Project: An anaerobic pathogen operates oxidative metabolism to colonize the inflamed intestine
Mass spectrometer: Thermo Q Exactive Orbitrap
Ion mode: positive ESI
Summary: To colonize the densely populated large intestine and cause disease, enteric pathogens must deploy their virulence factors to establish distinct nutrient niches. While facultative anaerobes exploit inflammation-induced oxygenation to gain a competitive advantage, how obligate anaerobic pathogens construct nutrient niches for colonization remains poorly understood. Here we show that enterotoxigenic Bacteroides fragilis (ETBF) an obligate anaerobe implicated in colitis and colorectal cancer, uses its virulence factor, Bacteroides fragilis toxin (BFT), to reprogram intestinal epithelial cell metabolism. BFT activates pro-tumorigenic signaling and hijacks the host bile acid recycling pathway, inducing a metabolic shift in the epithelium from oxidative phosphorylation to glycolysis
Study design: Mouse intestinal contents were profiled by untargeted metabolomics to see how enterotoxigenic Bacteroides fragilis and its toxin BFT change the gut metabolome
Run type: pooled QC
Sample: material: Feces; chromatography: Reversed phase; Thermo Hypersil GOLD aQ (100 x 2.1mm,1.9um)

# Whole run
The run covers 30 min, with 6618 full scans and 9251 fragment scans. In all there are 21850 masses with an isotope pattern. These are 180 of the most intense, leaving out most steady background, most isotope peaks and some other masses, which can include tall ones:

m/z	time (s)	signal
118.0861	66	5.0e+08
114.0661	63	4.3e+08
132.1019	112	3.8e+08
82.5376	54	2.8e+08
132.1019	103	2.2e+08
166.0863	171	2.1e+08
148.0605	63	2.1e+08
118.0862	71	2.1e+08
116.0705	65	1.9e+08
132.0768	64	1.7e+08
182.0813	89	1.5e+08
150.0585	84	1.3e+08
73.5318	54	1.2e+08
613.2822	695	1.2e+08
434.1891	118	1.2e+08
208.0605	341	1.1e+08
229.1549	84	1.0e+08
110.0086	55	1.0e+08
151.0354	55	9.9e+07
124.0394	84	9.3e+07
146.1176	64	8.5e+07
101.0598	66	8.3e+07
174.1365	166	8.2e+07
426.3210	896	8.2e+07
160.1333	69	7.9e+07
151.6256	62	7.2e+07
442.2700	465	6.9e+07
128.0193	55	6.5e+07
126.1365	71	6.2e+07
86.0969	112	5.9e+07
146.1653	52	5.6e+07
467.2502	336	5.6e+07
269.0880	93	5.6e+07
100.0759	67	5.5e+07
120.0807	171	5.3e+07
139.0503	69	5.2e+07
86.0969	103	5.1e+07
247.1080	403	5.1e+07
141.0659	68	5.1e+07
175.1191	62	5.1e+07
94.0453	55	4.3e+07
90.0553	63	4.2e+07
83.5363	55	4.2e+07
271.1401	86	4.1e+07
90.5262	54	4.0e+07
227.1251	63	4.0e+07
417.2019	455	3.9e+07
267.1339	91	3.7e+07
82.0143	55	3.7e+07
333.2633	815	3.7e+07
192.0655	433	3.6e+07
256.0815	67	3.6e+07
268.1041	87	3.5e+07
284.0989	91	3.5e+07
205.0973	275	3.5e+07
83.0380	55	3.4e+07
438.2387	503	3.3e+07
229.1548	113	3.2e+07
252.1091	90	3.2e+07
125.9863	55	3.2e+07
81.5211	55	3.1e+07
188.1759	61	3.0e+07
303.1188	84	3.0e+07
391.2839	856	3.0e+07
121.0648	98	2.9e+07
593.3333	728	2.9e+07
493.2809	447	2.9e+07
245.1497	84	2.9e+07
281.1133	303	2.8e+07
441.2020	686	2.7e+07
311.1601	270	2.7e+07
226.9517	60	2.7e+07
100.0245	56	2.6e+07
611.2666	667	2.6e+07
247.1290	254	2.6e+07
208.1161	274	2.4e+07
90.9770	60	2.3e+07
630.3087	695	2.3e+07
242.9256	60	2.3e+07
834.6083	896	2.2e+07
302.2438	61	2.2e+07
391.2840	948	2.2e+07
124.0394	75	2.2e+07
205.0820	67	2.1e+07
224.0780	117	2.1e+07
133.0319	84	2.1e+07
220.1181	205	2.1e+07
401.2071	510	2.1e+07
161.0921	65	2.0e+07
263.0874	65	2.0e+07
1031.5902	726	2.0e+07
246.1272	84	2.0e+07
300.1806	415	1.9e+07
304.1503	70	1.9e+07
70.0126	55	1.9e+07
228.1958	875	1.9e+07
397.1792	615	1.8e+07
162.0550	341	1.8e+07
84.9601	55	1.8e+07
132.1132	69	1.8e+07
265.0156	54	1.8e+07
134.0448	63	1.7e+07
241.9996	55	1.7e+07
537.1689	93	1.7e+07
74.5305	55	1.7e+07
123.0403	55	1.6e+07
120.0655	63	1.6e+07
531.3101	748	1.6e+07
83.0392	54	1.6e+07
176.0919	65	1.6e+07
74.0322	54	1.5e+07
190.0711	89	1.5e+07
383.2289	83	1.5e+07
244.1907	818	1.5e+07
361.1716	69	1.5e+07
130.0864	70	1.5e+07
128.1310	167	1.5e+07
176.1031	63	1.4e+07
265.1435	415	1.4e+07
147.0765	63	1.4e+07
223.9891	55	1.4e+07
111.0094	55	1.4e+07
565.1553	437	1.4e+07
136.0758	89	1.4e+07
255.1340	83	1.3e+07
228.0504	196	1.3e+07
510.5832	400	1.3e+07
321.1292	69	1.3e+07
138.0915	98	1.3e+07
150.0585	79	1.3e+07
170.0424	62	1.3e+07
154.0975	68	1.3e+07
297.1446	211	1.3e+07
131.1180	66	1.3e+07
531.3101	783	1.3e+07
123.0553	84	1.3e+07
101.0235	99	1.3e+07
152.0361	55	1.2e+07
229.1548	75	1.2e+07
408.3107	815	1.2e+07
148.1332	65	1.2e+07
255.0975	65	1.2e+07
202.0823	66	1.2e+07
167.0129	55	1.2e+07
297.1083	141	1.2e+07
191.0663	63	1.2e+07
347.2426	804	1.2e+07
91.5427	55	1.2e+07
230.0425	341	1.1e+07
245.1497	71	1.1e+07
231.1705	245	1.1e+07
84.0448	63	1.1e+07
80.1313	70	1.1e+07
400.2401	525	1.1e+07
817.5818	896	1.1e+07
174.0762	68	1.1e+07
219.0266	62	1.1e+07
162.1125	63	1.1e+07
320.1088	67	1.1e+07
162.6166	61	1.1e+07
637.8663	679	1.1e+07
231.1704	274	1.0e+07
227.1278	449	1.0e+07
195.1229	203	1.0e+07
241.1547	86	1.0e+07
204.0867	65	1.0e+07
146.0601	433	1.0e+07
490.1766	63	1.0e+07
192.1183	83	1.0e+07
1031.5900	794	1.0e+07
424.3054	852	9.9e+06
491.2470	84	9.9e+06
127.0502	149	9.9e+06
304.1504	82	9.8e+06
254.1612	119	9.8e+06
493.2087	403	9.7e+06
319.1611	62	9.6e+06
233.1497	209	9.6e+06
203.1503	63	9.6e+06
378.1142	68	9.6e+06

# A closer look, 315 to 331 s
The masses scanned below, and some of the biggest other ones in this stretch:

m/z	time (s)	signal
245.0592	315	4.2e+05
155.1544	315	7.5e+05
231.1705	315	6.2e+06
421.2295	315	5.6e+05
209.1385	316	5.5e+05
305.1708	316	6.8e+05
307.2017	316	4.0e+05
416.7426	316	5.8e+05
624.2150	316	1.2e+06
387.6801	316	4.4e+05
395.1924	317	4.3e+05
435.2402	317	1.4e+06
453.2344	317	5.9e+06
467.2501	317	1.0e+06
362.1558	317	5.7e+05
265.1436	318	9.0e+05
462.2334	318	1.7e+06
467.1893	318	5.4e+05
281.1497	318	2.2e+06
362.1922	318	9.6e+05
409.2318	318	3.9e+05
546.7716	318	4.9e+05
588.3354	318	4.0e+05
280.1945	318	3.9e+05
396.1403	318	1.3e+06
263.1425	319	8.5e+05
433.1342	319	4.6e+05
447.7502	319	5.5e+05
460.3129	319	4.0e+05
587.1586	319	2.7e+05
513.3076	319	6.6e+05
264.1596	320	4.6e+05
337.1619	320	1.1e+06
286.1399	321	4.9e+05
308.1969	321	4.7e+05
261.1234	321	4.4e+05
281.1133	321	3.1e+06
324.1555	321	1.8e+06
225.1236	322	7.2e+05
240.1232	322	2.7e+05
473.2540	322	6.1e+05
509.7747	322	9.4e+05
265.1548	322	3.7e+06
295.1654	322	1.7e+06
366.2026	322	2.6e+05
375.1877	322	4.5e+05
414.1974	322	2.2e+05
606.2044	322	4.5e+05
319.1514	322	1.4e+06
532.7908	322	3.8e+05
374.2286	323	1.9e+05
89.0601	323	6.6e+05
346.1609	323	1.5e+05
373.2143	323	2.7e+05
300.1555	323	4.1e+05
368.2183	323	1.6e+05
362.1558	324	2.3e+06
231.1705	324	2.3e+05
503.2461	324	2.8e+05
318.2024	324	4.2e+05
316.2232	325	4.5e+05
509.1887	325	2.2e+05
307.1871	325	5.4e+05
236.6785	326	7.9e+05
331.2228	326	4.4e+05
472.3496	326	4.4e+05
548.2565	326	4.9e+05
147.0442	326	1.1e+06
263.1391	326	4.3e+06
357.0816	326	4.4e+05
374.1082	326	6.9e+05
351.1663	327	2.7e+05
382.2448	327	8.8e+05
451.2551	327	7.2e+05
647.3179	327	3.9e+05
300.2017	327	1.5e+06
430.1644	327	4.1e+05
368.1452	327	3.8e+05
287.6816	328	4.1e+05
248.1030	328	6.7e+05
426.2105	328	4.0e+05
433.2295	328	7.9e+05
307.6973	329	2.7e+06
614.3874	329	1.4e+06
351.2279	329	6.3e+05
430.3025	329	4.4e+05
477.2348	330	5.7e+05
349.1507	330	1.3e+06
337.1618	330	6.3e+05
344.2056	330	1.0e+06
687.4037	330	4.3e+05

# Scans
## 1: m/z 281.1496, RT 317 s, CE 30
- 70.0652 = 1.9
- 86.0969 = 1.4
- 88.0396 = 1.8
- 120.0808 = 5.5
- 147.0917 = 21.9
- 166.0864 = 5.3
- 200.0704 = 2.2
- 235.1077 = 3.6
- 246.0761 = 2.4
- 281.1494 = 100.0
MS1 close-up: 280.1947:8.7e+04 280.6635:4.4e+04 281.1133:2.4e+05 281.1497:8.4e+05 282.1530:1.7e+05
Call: Tentative composition C14H21N2O4+. (p = 0.66).
Peak assignments: 70.0652: C4H8N+; 86.0969: C5H12N+; 88.0396: C3H6NO2+; 120.0808: C8H10N+; 147.0917: C9H11N2+; 166.0864: C9H12NO2+; 200.0704: C12H10NO2+; 235.1077: C12H15N2O3+ (C2H6O lost); 281.1494: precursor

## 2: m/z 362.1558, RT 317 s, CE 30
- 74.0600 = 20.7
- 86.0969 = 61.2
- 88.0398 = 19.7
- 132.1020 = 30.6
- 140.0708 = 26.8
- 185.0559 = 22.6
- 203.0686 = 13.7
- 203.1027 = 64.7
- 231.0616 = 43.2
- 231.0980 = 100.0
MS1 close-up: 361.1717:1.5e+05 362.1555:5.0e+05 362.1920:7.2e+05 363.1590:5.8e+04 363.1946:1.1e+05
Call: C14H24N3O8+; most likely C14H23N3O8 as [M+H]+. No structure assigned. (p = 1.00).
Peak assignments: 74.0600: C3H8NO+; 86.0969: C5H12N+; 88.0398: C3H6NO2+; 132.1020: C6H14NO2+; 140.0708: C7H10NO2+; 185.0559: C7H9N2O4+; 203.1027: C8H15N2O4+; 231.0616: C8H11N2O6+; 231.0980: C9H15N2O5+
Chance of each structure for C14H23N3O8 [M+H]+: Asp-Asp-Ile, CCC(C)C(NC(=O)C(CC(=O)O)NC(=O)C(N)CC(=O)O)C(=O)O, p=0.05; Asp-Asp-Leu, CC(C)CC(NC(=O)C(CC(=O)O)NC(=O)C(N)CC(=O)O)C(=O)O, p=0.05; other, p=0.90

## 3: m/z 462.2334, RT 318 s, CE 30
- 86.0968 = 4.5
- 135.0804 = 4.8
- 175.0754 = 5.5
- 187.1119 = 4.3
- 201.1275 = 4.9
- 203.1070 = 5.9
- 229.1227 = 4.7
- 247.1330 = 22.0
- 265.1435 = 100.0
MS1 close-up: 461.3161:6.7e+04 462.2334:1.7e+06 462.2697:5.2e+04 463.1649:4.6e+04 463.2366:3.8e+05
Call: C21H36NO10+; most likely C21H32O10 as [M+NH4]+. No structure assigned. (p = 0.97). Class: Prenol lipids.
Peak assignments: 135.0804: C9H11O+; 175.0754: C11H11O2+; 187.1119: C13H15O+; 201.1275: C14H17O+; 203.1070: C13H15O2+; 229.1227: C15H17O2+; 247.1330: C15H19O3+; 265.1435: C15H21O4+
Chance of each structure for C21H32O10 [M+NH4]+: dihydrophaseic acid 4-O-glucoside, CC(C=CC1(O)C2(C)COC1(C)CC(OC1OC(CO)C(O)C(O)C1O)C2)=CC(=O)O, p=0.27; CC1C2(OC3OC(CO)C(O)C(O)C3O)CC34CC(=O)OC3(CC(O)C4C)C1(C)CO2, p=0.05; other, p=0.68

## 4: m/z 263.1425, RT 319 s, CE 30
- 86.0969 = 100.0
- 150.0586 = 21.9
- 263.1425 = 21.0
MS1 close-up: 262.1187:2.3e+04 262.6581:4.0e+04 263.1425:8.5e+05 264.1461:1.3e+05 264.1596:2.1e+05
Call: Tentative composition C11H23N2O3S+. This spectrum alone may not be enough to confirm it. (p = 0.84).
Peak assignments: 86.0969: C5H12N+; 150.0586: C5H12NO2S+; 263.1425: precursor
Chance of each structure for C11H22N2O3S [M+H]+: Leu-met, CSCCC(NC(=O)C(N)CC(C)C)C(=O)O, p=0.12; H-Ile-Met-OH, CCC(C)C(N)C(=O)NC(CCSC)C(=O)O, p=0.04; other, p=0.84

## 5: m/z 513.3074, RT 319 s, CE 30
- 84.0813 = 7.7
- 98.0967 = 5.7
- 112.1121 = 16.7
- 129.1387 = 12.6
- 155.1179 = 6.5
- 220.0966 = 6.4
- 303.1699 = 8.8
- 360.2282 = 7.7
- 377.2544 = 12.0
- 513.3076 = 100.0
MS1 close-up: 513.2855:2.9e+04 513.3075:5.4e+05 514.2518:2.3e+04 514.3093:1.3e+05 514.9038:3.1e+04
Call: C28H41N4O5+; most likely C28H40N4O5 as [M+H]+. No structure assigned. (p = 0.76).
Peak assignments: 84.0813: C5H10N+; 98.0967: C6H12N+; 112.1121: C7H14N+; 129.1387: C7H17N2+; 155.1179: C8H15N2O+; 220.0966: C12H14NO3+; 303.1699: C17H23N2O3+; 360.2282: C20H30N3O3+; 377.2544: C20H33N4O3+; 513.3076: precursor

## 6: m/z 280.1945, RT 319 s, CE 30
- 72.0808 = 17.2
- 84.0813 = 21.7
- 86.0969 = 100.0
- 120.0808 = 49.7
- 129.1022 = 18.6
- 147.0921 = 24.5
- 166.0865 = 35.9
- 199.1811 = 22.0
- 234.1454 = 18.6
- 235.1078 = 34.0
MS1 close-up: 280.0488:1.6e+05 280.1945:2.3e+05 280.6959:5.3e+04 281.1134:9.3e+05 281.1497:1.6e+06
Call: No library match. Formula: undetermined. Fragments with one fitting formula: 86.0969 C5H12N+, 72.0808 C4H10N+. Often a marker: 86.0969 (leucine or isoleucine immonium); isomers are possible. The spectrum may be mixed.

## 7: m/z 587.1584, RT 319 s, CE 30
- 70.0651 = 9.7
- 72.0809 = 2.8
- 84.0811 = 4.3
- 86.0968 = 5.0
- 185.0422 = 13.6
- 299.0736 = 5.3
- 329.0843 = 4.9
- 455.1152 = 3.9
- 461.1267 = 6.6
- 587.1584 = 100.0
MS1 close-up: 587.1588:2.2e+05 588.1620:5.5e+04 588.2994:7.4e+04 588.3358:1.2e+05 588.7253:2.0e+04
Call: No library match. Formula: undetermined. Mass differences fit C5H8O4 to 455.1152. Fragments with one fitting formula: 86.0968 C5H12N+, 84.0811 C5H10N+, 72.0809 C4H10N+, 70.0651 C4H8N+. Often a marker: 86.0968 (leucine or isoleucine immonium), 84.0811 (lysine or pipecolate immonium), 70.0651 (proline immonium); isomers are possible.

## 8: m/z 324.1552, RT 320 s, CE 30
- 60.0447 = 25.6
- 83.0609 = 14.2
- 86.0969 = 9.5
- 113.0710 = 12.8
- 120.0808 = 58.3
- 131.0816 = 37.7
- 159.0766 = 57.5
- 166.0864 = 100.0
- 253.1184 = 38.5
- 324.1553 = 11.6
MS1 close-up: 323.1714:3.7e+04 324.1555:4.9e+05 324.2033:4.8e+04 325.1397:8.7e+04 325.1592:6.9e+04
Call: [M+H]+ of C15H21N3O5; probably Ala-Ser-Phe, CC(N)C(=O)NC(CO)C(=O)NC(Cc1ccccc1)C(=O)O or a near isomer. (p = 0.77). Class: Polypeptides.
Peak assignments: 60.0447: C2H6NO+; 83.0609: C4H7N2+; 86.0969: C5H12N+; 113.0710: C5H9N2O+; 120.0808: C8H10N+; 131.0816: C5H11N2O2+; 159.0766: C6H11N2O3+; 166.0864: C9H12NO2+; 253.1184: C12H17N2O4+ (C3H5NO lost); 324.1553: precursor

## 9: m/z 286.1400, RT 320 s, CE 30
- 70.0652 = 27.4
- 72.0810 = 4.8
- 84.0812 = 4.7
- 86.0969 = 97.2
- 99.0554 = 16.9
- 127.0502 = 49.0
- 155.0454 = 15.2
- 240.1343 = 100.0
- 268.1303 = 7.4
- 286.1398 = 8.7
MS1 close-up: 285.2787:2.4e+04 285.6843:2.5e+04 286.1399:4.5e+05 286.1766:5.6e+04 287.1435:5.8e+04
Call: Tentative composition C12H20N3O5+. (p = 0.78).
Peak assignments: 70.0652: C4H8N+; 72.0810: C4H10N+; 84.0812: C5H10N+; 86.0969: C5H12N+; 99.0554: C4H7N2O+; 127.0502: C5H7N2O2+; 155.0454: C6H7N2O3+; 240.1343: C11H18N3O3+ (CH2O2 lost); 268.1303: C12H18N3O4+ (H2O lost); 286.1398: precursor

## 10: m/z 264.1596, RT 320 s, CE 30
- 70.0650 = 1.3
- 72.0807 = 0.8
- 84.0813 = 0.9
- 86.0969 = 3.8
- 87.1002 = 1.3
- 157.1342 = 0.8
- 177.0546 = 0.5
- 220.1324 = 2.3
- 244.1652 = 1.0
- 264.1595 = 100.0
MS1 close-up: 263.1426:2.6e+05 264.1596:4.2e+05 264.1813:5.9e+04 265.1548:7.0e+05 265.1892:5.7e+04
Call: Tentative composition C15H22NO3+. (p = 0.66).
Peak assignments: 70.0650: C4H8N+; 72.0807: C4H10N+; 84.0813: C5H10N+; 86.0969: C5H12N+; 177.0546: C10H9O3+ (C5H13N lost); 220.1324: C13H18NO2+ (C2H4O lost); 264.1595: precursor

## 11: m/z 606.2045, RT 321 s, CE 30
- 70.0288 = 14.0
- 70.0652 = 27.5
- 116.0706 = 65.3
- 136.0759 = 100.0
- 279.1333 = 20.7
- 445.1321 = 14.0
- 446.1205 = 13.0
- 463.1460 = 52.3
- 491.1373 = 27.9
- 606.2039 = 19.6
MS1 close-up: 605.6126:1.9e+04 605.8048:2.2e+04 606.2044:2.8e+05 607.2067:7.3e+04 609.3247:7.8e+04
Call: Tentative composition C26H32N5O12+. This ion alone may not settle the call. (p = 0.71).
Peak assignments: 70.0288: C3H4NO+; 70.0652: C4H8N+; 116.0706: C5H10NO2+; 136.0759: C8H10NO+; 279.1333: C14H19N2O4+; 445.1321: C17H23N3O11+•; 446.1205: C20H20N3O9+; 463.1460: C20H23N4O9+; 606.2039: precursor

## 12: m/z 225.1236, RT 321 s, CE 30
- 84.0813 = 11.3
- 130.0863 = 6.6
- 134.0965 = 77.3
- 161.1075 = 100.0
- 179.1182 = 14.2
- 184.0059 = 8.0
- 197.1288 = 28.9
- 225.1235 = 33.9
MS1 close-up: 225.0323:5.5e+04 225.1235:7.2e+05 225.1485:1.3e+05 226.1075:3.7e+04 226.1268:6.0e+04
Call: [M+H]+ of C11H16N2O3; best candidate, uncertain: 2-amino-6-(2-formylpyrrol-1-yl)hexanoic acid, NC(CCCCn1cccc1C=O)C(=O)O. (p = 0.52). Class: Carboxylic acids and derivatives.
Peak assignments: 84.0813: C5H10N+; 130.0863: C6H12NO2+ (C5H5NO lost); 134.0965: C9H12N+ (C2H5NO3 lost); 161.1075: C10H13N2+ (CH2O2 + H2O lost); 179.1182: C10H15N2O+ (CH2O2 lost); 197.1288: C10H17N2O2+ (CO lost); 225.1235: precursor
Chance of each structure for C11H16N2O3 [M+H]+: 2-amino-6-(2-formylpyrrol-1-yl)hexanoic acid, NC(CCCCn1cccc1C=O)C(=O)O, p=0.52; other, p=0.48

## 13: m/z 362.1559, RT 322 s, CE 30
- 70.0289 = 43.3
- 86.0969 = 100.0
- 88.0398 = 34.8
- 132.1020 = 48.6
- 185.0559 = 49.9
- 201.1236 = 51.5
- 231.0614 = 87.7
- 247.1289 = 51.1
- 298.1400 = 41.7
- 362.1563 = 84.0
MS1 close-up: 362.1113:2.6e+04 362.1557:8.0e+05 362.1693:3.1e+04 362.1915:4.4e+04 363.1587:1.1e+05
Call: C14H24N3O8+; most likely C14H23N3O8 as [M+H]+. No structure assigned. (p = 0.99).
Peak assignments: 70.0289: C3H4NO+; 86.0969: C5H12N+; 88.0398: C3H6NO2+; 132.1020: C6H14NO2+; 185.0559: C7H9N2O4+; 201.1236: C9H17N2O3+; 231.0614: C8H11N2O6+; 247.1289: C10H19N2O5+; 298.1400: C13H20N3O5+ (CH2O2 + H2O lost); 362.1563: precursor
Chance of each structure for C14H23N3O8 [M+H]+: Asp-Asp-Ile, CCC(C)C(NC(=O)C(CC(=O)O)NC(=O)C(N)CC(=O)O)C(=O)O, p=0.12; Asp-Asp-Leu, CC(C)CC(NC(=O)C(CC(=O)O)NC(=O)C(N)CC(=O)O)C(=O)O, p=0.11; other, p=0.77

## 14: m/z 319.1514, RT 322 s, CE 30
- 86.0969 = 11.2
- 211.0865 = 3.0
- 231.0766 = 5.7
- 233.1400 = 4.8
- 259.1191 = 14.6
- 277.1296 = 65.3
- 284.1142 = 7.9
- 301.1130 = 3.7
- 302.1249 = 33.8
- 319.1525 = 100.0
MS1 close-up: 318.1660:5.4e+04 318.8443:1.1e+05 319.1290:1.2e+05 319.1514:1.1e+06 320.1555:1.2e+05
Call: Tentative composition C14H19N6O3+. A better scan would help confirm this. (p = 0.75).
Peak assignments: 86.0969: C5H12N+; 231.0766: C12H11N2O3+ (C2H8N4 lost); 233.1400: C12H17N4O+ (C2H2N2O2 lost); 259.1191: C13H15N4O2+ (CH4N2O lost); 277.1296: C13H17N4O3+ (CH2N2 lost); 284.1142: C14H14N5O2+ (H2O + NH3 lost); 302.1249: C14H16N5O3+ (NH3 lost); 319.1525: precursor

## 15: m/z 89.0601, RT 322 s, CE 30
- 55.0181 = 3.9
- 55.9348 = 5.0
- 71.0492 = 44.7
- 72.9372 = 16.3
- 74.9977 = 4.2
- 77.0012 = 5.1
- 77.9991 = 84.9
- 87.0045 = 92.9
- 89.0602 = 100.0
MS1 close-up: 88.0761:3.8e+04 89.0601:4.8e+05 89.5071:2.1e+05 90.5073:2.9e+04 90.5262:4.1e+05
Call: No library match. Formula: undetermined. Mass differences fit H2O to 71.0492. Fragments with one fitting formula: 71.0492 C4H7O+.

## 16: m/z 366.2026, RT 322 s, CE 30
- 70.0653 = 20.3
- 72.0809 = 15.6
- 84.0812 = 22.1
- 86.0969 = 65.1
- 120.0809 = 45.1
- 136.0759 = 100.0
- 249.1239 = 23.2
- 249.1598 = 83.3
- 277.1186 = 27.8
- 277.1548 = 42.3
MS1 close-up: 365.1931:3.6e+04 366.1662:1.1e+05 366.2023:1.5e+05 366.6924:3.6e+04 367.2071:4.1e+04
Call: Tentatively Tyr-Ile-Ala, CCC(C)C(NC(=O)C(N)Cc1ccc(O)cc1)C(=O)NC(C)C(=O)O or a related isomer (C18H27N3O5, [M+H]+). (p = 0.51) The spectrum may be mixed.
Peak assignments: 70.0653: C4H8N+; 72.0809: C4H10N+; 84.0812: C5H10N+; 86.0969: C5H12N+; 120.0809: C8H10N+; 136.0759: C8H10NO+; 249.1239: C13H17N2O3+; 249.1598: C14H21N2O2+; 277.1186: C14H17N2O4+ (C4H11NO lost); 277.1548: C15H21N2O3+ (C3H7NO2 lost)

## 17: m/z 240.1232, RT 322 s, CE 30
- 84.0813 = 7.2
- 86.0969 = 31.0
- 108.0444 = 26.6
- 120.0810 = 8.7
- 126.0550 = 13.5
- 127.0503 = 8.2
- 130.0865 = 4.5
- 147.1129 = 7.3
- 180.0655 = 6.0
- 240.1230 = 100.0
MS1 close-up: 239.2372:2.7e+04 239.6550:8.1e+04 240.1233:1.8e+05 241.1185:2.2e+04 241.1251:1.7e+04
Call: Tentative composition C12H18NO4+. (p = 0.89).
Peak assignments: 84.0813: C5H10N+; 86.0969: C5H12N+; 108.0444: C6H6NO+; 120.0810: C8H10N+; 126.0550: C6H8NO2+; 130.0865: C6H12NO2+; 180.0655: C9H10NO3+ (C3H8O lost); 240.1230: precursor

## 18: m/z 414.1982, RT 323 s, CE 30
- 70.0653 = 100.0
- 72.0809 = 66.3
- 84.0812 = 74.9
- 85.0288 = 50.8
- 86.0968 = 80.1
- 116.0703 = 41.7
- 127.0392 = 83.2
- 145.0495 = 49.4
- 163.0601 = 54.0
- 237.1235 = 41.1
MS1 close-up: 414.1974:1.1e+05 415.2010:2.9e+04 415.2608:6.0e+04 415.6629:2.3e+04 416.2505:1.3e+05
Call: Tentative composition C17H28N5O7+. This spectrum alone may not be enough to confirm it. (p = 0.70).
Peak assignments: 70.0653: C4H8N+; 72.0809: C4H10N+; 84.0812: C5H10N+; 85.0288: C4H5O2+; 86.0968: C5H12N+; 116.0703: C5H10NO2+; 127.0392: C6H7O3+; 145.0495: C6H9O4+; 163.0601: C6H11O5+; 237.1235: C12H17N2O3+

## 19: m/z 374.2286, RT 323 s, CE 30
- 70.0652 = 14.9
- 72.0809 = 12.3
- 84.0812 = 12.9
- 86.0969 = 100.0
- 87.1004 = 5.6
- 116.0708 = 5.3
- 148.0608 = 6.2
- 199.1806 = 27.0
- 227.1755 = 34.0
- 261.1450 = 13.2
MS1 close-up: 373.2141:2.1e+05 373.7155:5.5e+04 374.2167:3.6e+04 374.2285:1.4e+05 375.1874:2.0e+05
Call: Tentatively Ile-Ile-Glu, CCC(C)C(N)C(=O)NC(C(=O)NC(CCC(=O)O)C(=O)O)C(C)CC or a related isomer (C17H31N3O6, [M+H]+). (p = 0.51).
Peak assignments: 70.0652: C4H8N+; 72.0809: C4H10N+; 84.0812: C5H10N+; 86.0969: C5H12N+; 116.0708: C5H10NO2+; 148.0608: C5H10NO4+; 199.1806: C11H23N2O+; 227.1755: C12H23N2O2+; 261.1450: C11H21N2O5+
Chance of each structure for C17H31N3O6 [M+H]+: Ile-Ile-Glu, CCC(C)C(N)C(=O)NC(C(=O)NC(CCC(=O)O)C(=O)O)C(C)CC, p=0.16; Leu-Leu-Glu, CC(C)CC(N)C(=O)NC(CC(C)C)C(=O)NC(CCC(=O)O)C(=O)O, p=0.10; Ile-Leu-Glu, CCC(C)C(N)C(=O)NC(CC(C)C)C(=O)NC(CCC(=O)O)C(=O)O, p=0.07; Leu-Ile-Glu, CCC(C)C(NC(=O)C(N)CC(C)C)C(=O)NC(CCC(=O)O)C(=O)O, p=0.05; other, p=0.62

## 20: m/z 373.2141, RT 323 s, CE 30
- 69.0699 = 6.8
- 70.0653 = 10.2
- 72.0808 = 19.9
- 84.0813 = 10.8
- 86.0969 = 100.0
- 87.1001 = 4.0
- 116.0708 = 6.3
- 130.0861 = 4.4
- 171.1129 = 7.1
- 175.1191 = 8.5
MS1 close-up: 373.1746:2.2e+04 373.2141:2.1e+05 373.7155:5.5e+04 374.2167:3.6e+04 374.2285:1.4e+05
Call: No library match. Formula: undetermined. Fragments with one fitting formula: 171.1129 C8H15N2O2+, 116.0708 C5H10NO2+, 86.0969 C5H12N+, 84.0813 C5H10N+, 72.0808 C4H10N+, 70.0653 C4H8N+, 69.0699 C5H9+. Often a marker: 86.0969 (leucine or isoleucine immonium); isomers are possible.

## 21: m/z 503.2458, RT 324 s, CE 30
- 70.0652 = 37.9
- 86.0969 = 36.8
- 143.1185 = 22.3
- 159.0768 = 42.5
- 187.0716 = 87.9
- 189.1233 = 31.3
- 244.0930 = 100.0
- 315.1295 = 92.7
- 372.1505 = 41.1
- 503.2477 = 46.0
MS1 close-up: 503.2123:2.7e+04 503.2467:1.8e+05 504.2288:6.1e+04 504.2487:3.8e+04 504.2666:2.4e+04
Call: C20H35N6O9+; most likely C20H34N6O9 as [M+H]+. No structure assigned. (p = 0.77).
Peak assignments: 70.0652: C4H8N+; 86.0969: C5H12N+; 143.1185: C7H15N2O+; 159.0768: C6H11N2O3+; 187.0716: C7H11N2O4+; 189.1233: C8H17N2O3+; 244.0930: C9H14N3O5+; 315.1295: C12H19N4O6+; 372.1505: C14H22N5O7+; 503.2477: precursor

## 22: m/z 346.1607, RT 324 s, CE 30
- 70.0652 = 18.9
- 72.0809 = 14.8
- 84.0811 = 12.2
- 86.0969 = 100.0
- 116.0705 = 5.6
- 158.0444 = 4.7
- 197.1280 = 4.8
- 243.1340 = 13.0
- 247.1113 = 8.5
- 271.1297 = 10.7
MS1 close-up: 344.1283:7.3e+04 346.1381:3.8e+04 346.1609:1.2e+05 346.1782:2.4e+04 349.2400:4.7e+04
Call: Tentative composition C14H24N3O7+. (p = 0.61).
Peak assignments: 70.0652: C4H8N+; 72.0809: C4H10N+; 84.0811: C5H10N+; 86.0969: C5H12N+; 116.0705: C5H10NO2+; 158.0444: C6H8NO4+; 197.1280: C10H17N2O2+; 243.1340: C11H19N2O4+; 271.1297: C12H19N2O5+ (C2H5NO2 lost)

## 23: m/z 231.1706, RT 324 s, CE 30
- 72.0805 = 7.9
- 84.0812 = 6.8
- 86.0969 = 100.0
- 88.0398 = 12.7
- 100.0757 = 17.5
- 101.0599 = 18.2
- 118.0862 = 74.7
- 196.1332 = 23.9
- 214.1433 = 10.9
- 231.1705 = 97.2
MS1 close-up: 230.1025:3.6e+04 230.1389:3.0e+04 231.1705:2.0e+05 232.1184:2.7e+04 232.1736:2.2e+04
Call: C11H23N2O3+; most likely C11H22N2O3 as [M+H]+. No structure assigned. (p = 0.98). Class: Carboxylic acids and derivatives.
Peak assignments: 72.0805: C4H10N+; 84.0812: C5H10N+; 86.0969: C5H12N+; 88.0398: C3H6NO2+; 100.0757: C5H10NO+; 101.0599: C5H9O2+; 118.0862: C5H12NO2+; 196.1332: C11H18NO2+ (H2O + NH3 lost); 214.1433: C11H20NO3+ (NH3 lost); 231.1705: precursor

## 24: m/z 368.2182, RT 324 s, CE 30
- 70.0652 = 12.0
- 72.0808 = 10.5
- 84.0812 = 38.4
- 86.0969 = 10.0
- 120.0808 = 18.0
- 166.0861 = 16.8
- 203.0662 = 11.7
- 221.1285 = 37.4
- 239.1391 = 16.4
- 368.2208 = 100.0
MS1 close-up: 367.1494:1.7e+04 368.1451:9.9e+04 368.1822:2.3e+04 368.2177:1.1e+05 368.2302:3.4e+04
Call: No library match. Ranked ion formulas (unconfirmed): C18H30N3O5+, score 0.47. Fragments with one fitting formula: 120.0808 C8H10N+, 86.0969 C5H12N+, 84.0812 C5H10N+, 72.0808 C4H10N+, 70.0652 C4H8N+. Often a marker: 120.0808 (phenylalanine immonium), 86.0969 (leucine or isoleucine immonium), 84.0812 (lysine or pipecolate immonium); isomers are possible. The spectrum may be mixed.

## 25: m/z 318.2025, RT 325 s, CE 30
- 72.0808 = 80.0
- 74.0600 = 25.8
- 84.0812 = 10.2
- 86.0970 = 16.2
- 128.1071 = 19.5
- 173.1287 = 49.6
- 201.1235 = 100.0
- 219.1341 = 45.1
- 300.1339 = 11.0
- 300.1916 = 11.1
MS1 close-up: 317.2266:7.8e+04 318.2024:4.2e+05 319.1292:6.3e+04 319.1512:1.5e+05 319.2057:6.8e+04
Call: C14H28N3O5+; most likely C14H27N3O5 as [M+H]+. No structure assigned. (p = 0.99).
Peak assignments: 72.0808: C4H10N+; 74.0600: C3H8NO+; 84.0812: C5H10N+; 86.0970: C5H12N+; 128.1071: C7H14NO+; 173.1287: C8H17N2O2+; 201.1235: C9H17N2O3+; 219.1341: C9H19N2O4+ (C5H9NO lost); 300.1916: C14H26N3O4+ (H2O lost)
Chance of each structure for C14H27N3O5 [M+H]+: Val-Thr-Val, CC(C)C(N)C(=O)NC(C(=O)NC(C(=O)O)C(C)C)C(C)O, p=0.49; other, p=0.51

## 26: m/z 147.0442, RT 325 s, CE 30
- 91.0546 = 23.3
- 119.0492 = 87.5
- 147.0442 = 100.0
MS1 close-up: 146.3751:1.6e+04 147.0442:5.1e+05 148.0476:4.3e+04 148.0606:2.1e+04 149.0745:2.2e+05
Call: Composition C9H7O2+; not identified further. (p = 0.99).
Peak assignments: 91.0546: C7H7+ (C2O2 lost); 119.0492: C8H7O+ (CO lost); 147.0442: precursor

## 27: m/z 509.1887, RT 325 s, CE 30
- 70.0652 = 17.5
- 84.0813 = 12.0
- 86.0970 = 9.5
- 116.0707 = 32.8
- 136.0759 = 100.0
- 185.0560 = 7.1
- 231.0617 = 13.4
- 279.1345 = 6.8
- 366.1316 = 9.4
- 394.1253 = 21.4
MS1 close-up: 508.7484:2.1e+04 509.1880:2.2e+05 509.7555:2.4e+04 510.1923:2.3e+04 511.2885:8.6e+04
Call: C22H29N4O10+; most likely C22H28N4O10 as [M+H]+. No structure assigned. (p = 0.99).
Peak assignments: 70.0652: C4H8N+; 84.0813: C5H10N+; 86.0970: C5H12N+; 116.0707: C5H10NO2+; 136.0759: C8H10NO+; 185.0560: C7H9N2O4+; 231.0617: C8H11N2O6+; 279.1345: C14H19N2O4+; 394.1253: C17H20N3O8+
Chance of each structure for C22H28N4O10 [M+H]+: NC(CC(=O)O)C(=O)NC(CC(=O)O)C(=O)NC(Cc1ccc(O)cc1)C(=O)N1CCCC1C(=O)O (in silico), p=0.22; other, p=0.78

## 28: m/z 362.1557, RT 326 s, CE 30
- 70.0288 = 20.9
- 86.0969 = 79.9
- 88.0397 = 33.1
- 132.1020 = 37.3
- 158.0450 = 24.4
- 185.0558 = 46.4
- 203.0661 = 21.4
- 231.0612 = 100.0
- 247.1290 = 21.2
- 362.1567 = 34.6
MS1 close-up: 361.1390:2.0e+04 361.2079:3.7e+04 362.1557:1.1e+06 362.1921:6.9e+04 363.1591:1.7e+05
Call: C14H24N3O8+; most likely C14H23N3O8 as [M+H]+. No structure assigned. (p = 0.97). Class: Polypeptides.
Peak assignments: 70.0288: C3H4NO+; 86.0969: C5H12N+; 88.0397: C3H6NO2+; 132.1020: C6H14NO2+; 158.0450: C6H8NO4+; 185.0558: C7H9N2O4+; 203.0661: C7H11N2O5+; 231.0612: C8H11N2O6+; 247.1290: C10H19N2O5+; 362.1567: precursor
Chance of each structure for C14H23N3O8 [M+H]+: Asp-Asp-Leu, CC(C)CC(NC(=O)C(CC(=O)O)NC(=O)C(N)CC(=O)O)C(=O)O, p=0.08; Asp-Asp-Ile, CCC(C)C(NC(=O)C(CC(=O)O)NC(=O)C(N)CC(=O)O)C(=O)O, p=0.08; other, p=0.84

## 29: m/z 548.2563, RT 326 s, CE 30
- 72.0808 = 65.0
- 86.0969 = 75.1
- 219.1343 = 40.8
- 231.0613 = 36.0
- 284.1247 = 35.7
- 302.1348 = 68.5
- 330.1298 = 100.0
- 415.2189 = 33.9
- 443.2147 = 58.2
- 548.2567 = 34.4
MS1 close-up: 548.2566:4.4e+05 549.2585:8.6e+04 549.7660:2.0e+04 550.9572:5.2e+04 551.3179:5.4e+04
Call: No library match. Formula: undetermined. Fragments with one fitting formula: 86.0969 C5H12N+, 72.0808 C4H10N+. Often a marker: 86.0969 (leucine or isoleucine immonium); isomers are possible.

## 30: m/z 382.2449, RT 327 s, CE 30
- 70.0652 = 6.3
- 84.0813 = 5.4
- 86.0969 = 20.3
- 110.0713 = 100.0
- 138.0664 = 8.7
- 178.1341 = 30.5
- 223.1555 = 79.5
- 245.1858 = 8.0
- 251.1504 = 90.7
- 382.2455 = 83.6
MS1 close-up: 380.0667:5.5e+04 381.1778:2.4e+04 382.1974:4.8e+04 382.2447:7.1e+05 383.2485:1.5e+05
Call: C18H32N5O4+; most likely C18H31N5O4 as [M+H]+. No structure assigned. (p = 0.99). Class: Polypeptides.
Peak assignments: 70.0652: C4H8N+; 84.0813: C5H10N+; 86.0969: C5H12N+; 110.0713: C5H8N3+; 138.0664: C6H8N3O+; 178.1341: C10H16N3+; 223.1555: C11H19N4O+; 245.1858: C12H25N2O3+; 251.1504: C12H19N4O2+; 382.2455: precursor
Chance of each structure for C18H31N5O4 [M+H]+: CC(C)CC(NC(=O)C(CC(C)C)NC(=O)C(N)Cc1cnc[nH]1)C(=O)O, p=0.16; CCC(C)C(NC(=O)C(CC(C)C)NC(=O)C(N)Cc1cnc[nH]1)C(=O)O, p=0.08; CCC(C)C(NC(=O)C(NC(=O)C(N)Cc1cnc[nH]1)C(C)CC)C(=O)O, p=0.08; CCC(C)C(NC(=O)C(N)Cc1cnc[nH]1)C(=O)NC(CC(C)C)C(=O)O, p=0.06; other, p=0.62

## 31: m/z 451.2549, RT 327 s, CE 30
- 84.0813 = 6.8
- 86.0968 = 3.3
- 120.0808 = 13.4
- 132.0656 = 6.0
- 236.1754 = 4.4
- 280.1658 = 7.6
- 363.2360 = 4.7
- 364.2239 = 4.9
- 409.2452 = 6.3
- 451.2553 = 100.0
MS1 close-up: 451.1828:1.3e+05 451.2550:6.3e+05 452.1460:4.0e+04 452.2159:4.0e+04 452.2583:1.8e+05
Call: Tentative composition C22H35N4O6+. (p = 0.80).
Peak assignments: 84.0813: C5H10N+; 86.0968: C5H12N+; 120.0808: C8H10N+; 132.0656: C5H10NO3+; 236.1754: C13H22N3O+; 280.1658: C14H22N3O3+; 364.2239: C19H30N3O4+ (C3H5NO2 lost); 409.2452: C20H33N4O5+ (C2H2O lost); 451.2553: precursor

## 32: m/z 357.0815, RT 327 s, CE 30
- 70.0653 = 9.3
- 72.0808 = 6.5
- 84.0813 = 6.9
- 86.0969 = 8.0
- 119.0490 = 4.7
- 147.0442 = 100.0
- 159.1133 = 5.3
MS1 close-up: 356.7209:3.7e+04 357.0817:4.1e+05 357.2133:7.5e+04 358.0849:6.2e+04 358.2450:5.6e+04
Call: Tentative composition C15H17O10+. This ion alone may not settle the call. (p = 0.86).
Peak assignments: 119.0490: C8H7O+; 147.0442: C9H7O2+

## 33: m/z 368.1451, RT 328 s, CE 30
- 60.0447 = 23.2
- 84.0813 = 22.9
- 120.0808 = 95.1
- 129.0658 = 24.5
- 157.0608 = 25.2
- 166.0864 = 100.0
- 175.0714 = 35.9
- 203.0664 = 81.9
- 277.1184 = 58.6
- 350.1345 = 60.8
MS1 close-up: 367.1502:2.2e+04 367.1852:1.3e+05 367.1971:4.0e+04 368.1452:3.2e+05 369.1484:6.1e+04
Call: Tentatively Ser-Asp-Phe, NC(CO)C(=O)NC(CC(=O)O)C(=O)NC(Cc1ccccc1)C(=O)O or a related isomer (C16H21N3O7, [M+H]+). (p = 0.52).
Peak assignments: 60.0447: C2H6NO+; 84.0813: C5H10N+; 120.0808: C8H10N+; 129.0658: C5H9N2O2+; 157.0608: C6H9N2O3+; 166.0864: C9H12NO2+; 175.0714: C6H11N2O4+; 203.0664: C7H11N2O5+; 277.1184: C14H17N2O4+ (C2H5NO3 lost); 350.1345: C16H20N3O6+ (H2O lost)

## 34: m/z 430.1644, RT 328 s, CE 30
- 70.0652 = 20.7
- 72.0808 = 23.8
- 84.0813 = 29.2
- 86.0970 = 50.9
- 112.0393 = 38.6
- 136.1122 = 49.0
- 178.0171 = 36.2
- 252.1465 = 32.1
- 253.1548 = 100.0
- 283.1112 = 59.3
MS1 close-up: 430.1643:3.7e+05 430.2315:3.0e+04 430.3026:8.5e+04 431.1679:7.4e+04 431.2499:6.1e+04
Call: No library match. Ranked ion formulas (unconfirmed): C18H28N3O7S+, score 0.48. Fragments with one fitting formula: 136.1122 C9H14N+, 112.0393 C5H6NO2+, 86.0970 C5H12N+, 84.0813 C5H10N+, 72.0808 C4H10N+, 70.0652 C4H8N+. Often a marker: 86.0970 (leucine or isoleucine immonium), 84.0813 (lysine or pipecolate immonium), 70.0652 (proline immonium); isomers are possible.

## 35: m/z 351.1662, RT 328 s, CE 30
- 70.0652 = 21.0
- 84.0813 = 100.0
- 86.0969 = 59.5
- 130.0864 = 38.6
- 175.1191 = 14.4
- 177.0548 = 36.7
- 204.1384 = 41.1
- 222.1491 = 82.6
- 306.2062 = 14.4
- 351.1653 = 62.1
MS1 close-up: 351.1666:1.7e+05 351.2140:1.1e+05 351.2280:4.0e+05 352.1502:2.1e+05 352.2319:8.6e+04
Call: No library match. Ranked ion formulas (unconfirmed): C16H23N4O5+, score 0.95. The first would be C16H22N4O5 as [M+H]+. Under C16H23N4O5+: fragments: 222.1491 C13H20NO2+, 204.1384 C13H18NO+, 177.0548 C10H9O3+, 175.1191 C6H15N4O2+, 130.0864 C6H12NO2+, 86.0969 C5H12N+, 84.0813 C5H10N+, 70.0652 C4H8N+. The spectrum may be mixed.

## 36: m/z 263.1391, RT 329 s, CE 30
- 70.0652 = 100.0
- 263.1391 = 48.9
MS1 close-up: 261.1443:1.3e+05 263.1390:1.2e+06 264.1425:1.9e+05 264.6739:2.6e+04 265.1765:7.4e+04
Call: Tentatively Prolylyphenylalanine, O=C(O)C(Cc1ccccc1)NC(=O)C1CCCN1 or a related isomer (C14H18N2O3, [M+H]+). (p = 0.51).
Peak assignments: 70.0652: C4H8N+; 263.1391: precursor

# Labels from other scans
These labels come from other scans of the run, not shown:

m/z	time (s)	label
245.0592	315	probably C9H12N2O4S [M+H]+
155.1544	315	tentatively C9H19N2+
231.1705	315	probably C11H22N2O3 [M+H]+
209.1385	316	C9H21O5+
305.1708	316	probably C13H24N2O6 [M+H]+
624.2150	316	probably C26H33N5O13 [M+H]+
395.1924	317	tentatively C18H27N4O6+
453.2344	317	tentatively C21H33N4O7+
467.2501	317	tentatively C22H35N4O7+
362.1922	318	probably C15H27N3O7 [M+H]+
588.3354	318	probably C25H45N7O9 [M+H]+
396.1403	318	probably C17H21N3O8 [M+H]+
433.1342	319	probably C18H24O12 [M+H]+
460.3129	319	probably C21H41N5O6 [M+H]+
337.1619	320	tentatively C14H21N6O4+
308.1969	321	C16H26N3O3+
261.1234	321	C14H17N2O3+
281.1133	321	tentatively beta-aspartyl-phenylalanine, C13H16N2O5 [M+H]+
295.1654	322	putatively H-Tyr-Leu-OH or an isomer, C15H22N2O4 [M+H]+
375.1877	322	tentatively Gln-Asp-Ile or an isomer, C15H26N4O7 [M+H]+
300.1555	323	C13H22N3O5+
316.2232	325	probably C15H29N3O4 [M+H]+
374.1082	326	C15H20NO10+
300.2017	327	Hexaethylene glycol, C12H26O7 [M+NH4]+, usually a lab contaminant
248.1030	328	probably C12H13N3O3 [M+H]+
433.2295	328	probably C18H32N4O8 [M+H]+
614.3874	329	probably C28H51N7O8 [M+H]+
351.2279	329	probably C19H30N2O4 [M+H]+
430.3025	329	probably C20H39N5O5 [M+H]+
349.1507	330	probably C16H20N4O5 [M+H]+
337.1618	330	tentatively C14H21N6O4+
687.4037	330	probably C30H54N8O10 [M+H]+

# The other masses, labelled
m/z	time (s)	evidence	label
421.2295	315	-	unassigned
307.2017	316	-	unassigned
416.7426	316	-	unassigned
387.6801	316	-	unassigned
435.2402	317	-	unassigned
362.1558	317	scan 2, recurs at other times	probably C14H23N3O8 [M+H]+ (perhaps background, or a peak's tail)
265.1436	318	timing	probably an in-source fragment of the molecule that gives 462.2334 (C21H32O10)
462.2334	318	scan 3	probably C21H32O10 [M+NH4]+
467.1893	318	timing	probably [M+Na]+ of the molecule that gives 462.2334 (C21H32O10)
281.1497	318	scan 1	tentatively C14H21N2O4+
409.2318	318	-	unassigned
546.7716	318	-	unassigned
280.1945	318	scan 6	unassigned
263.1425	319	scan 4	tentatively C11H23N2O3S+
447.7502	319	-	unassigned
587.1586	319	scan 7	unassigned
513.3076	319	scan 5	probably C28H40N4O5 [M+H]+
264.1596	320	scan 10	tentatively C15H22NO3+
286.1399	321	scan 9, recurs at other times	tentatively C12H20N3O5+ (perhaps background, or a peak's tail)
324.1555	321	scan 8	likely Ala-Ser-Phe or an isomer, C15H21N3O5 [M+H]+
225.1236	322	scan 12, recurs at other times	tentatively 2-amino-6-(2-formylpyrrol-1-yl)hexanoic acid, C11H16N2O3 [M+H]+ (perhaps background, or a peak's tail)
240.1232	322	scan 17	tentatively C12H18NO4+
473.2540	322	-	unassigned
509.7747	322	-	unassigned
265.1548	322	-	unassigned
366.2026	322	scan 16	tentatively Tyr-Ile-Ala or an isomer, C18H27N3O5 [M+H]+ (the spectrum may be mixed)
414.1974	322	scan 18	tentatively C17H28N5O7+
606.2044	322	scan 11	tentatively C26H32N5O12+
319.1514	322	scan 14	tentatively C14H19N6O3+
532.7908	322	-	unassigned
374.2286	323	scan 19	tentatively Ile-Ile-Glu or an isomer, C17H31N3O6 [M+H]+
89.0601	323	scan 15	unassigned
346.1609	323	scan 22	tentatively C14H24N3O7+
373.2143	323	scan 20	unassigned
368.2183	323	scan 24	unassigned
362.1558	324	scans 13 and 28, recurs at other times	probably C14H23N3O8 [M+H]+ (perhaps background, or a peak's tail)
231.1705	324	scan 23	probably C11H22N2O3 [M+H]+
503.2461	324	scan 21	probably C20H34N6O9 [M+H]+
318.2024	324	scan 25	probably C14H27N3O5 [M+H]+
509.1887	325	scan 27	probably C22H28N4O10 [M+H]+
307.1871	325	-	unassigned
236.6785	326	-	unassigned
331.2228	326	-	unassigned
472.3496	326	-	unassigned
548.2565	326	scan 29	unassigned
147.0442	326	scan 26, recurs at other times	C9H7O2+ (perhaps background, or a peak's tail)
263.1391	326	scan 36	tentatively Prolylyphenylalanine or an isomer, C14H18N2O3 [M+H]+
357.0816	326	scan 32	tentatively C15H17O10+
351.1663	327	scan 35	unassigned
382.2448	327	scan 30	probably C18H31N5O4 [M+H]+
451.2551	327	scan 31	tentatively C22H35N4O6+
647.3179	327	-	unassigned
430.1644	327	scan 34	unassigned
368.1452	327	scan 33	tentatively Ser-Asp-Phe or an isomer, C16H21N3O7 [M+H]+
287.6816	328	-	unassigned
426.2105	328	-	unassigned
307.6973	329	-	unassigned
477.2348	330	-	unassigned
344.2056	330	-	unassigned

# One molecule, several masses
- At 318 s, 3 masses probably come from one molecule, C21H32O10: 462.2334 [M+NH4]+, 467.1893 [M+Na]+ and 265.1436 fragment.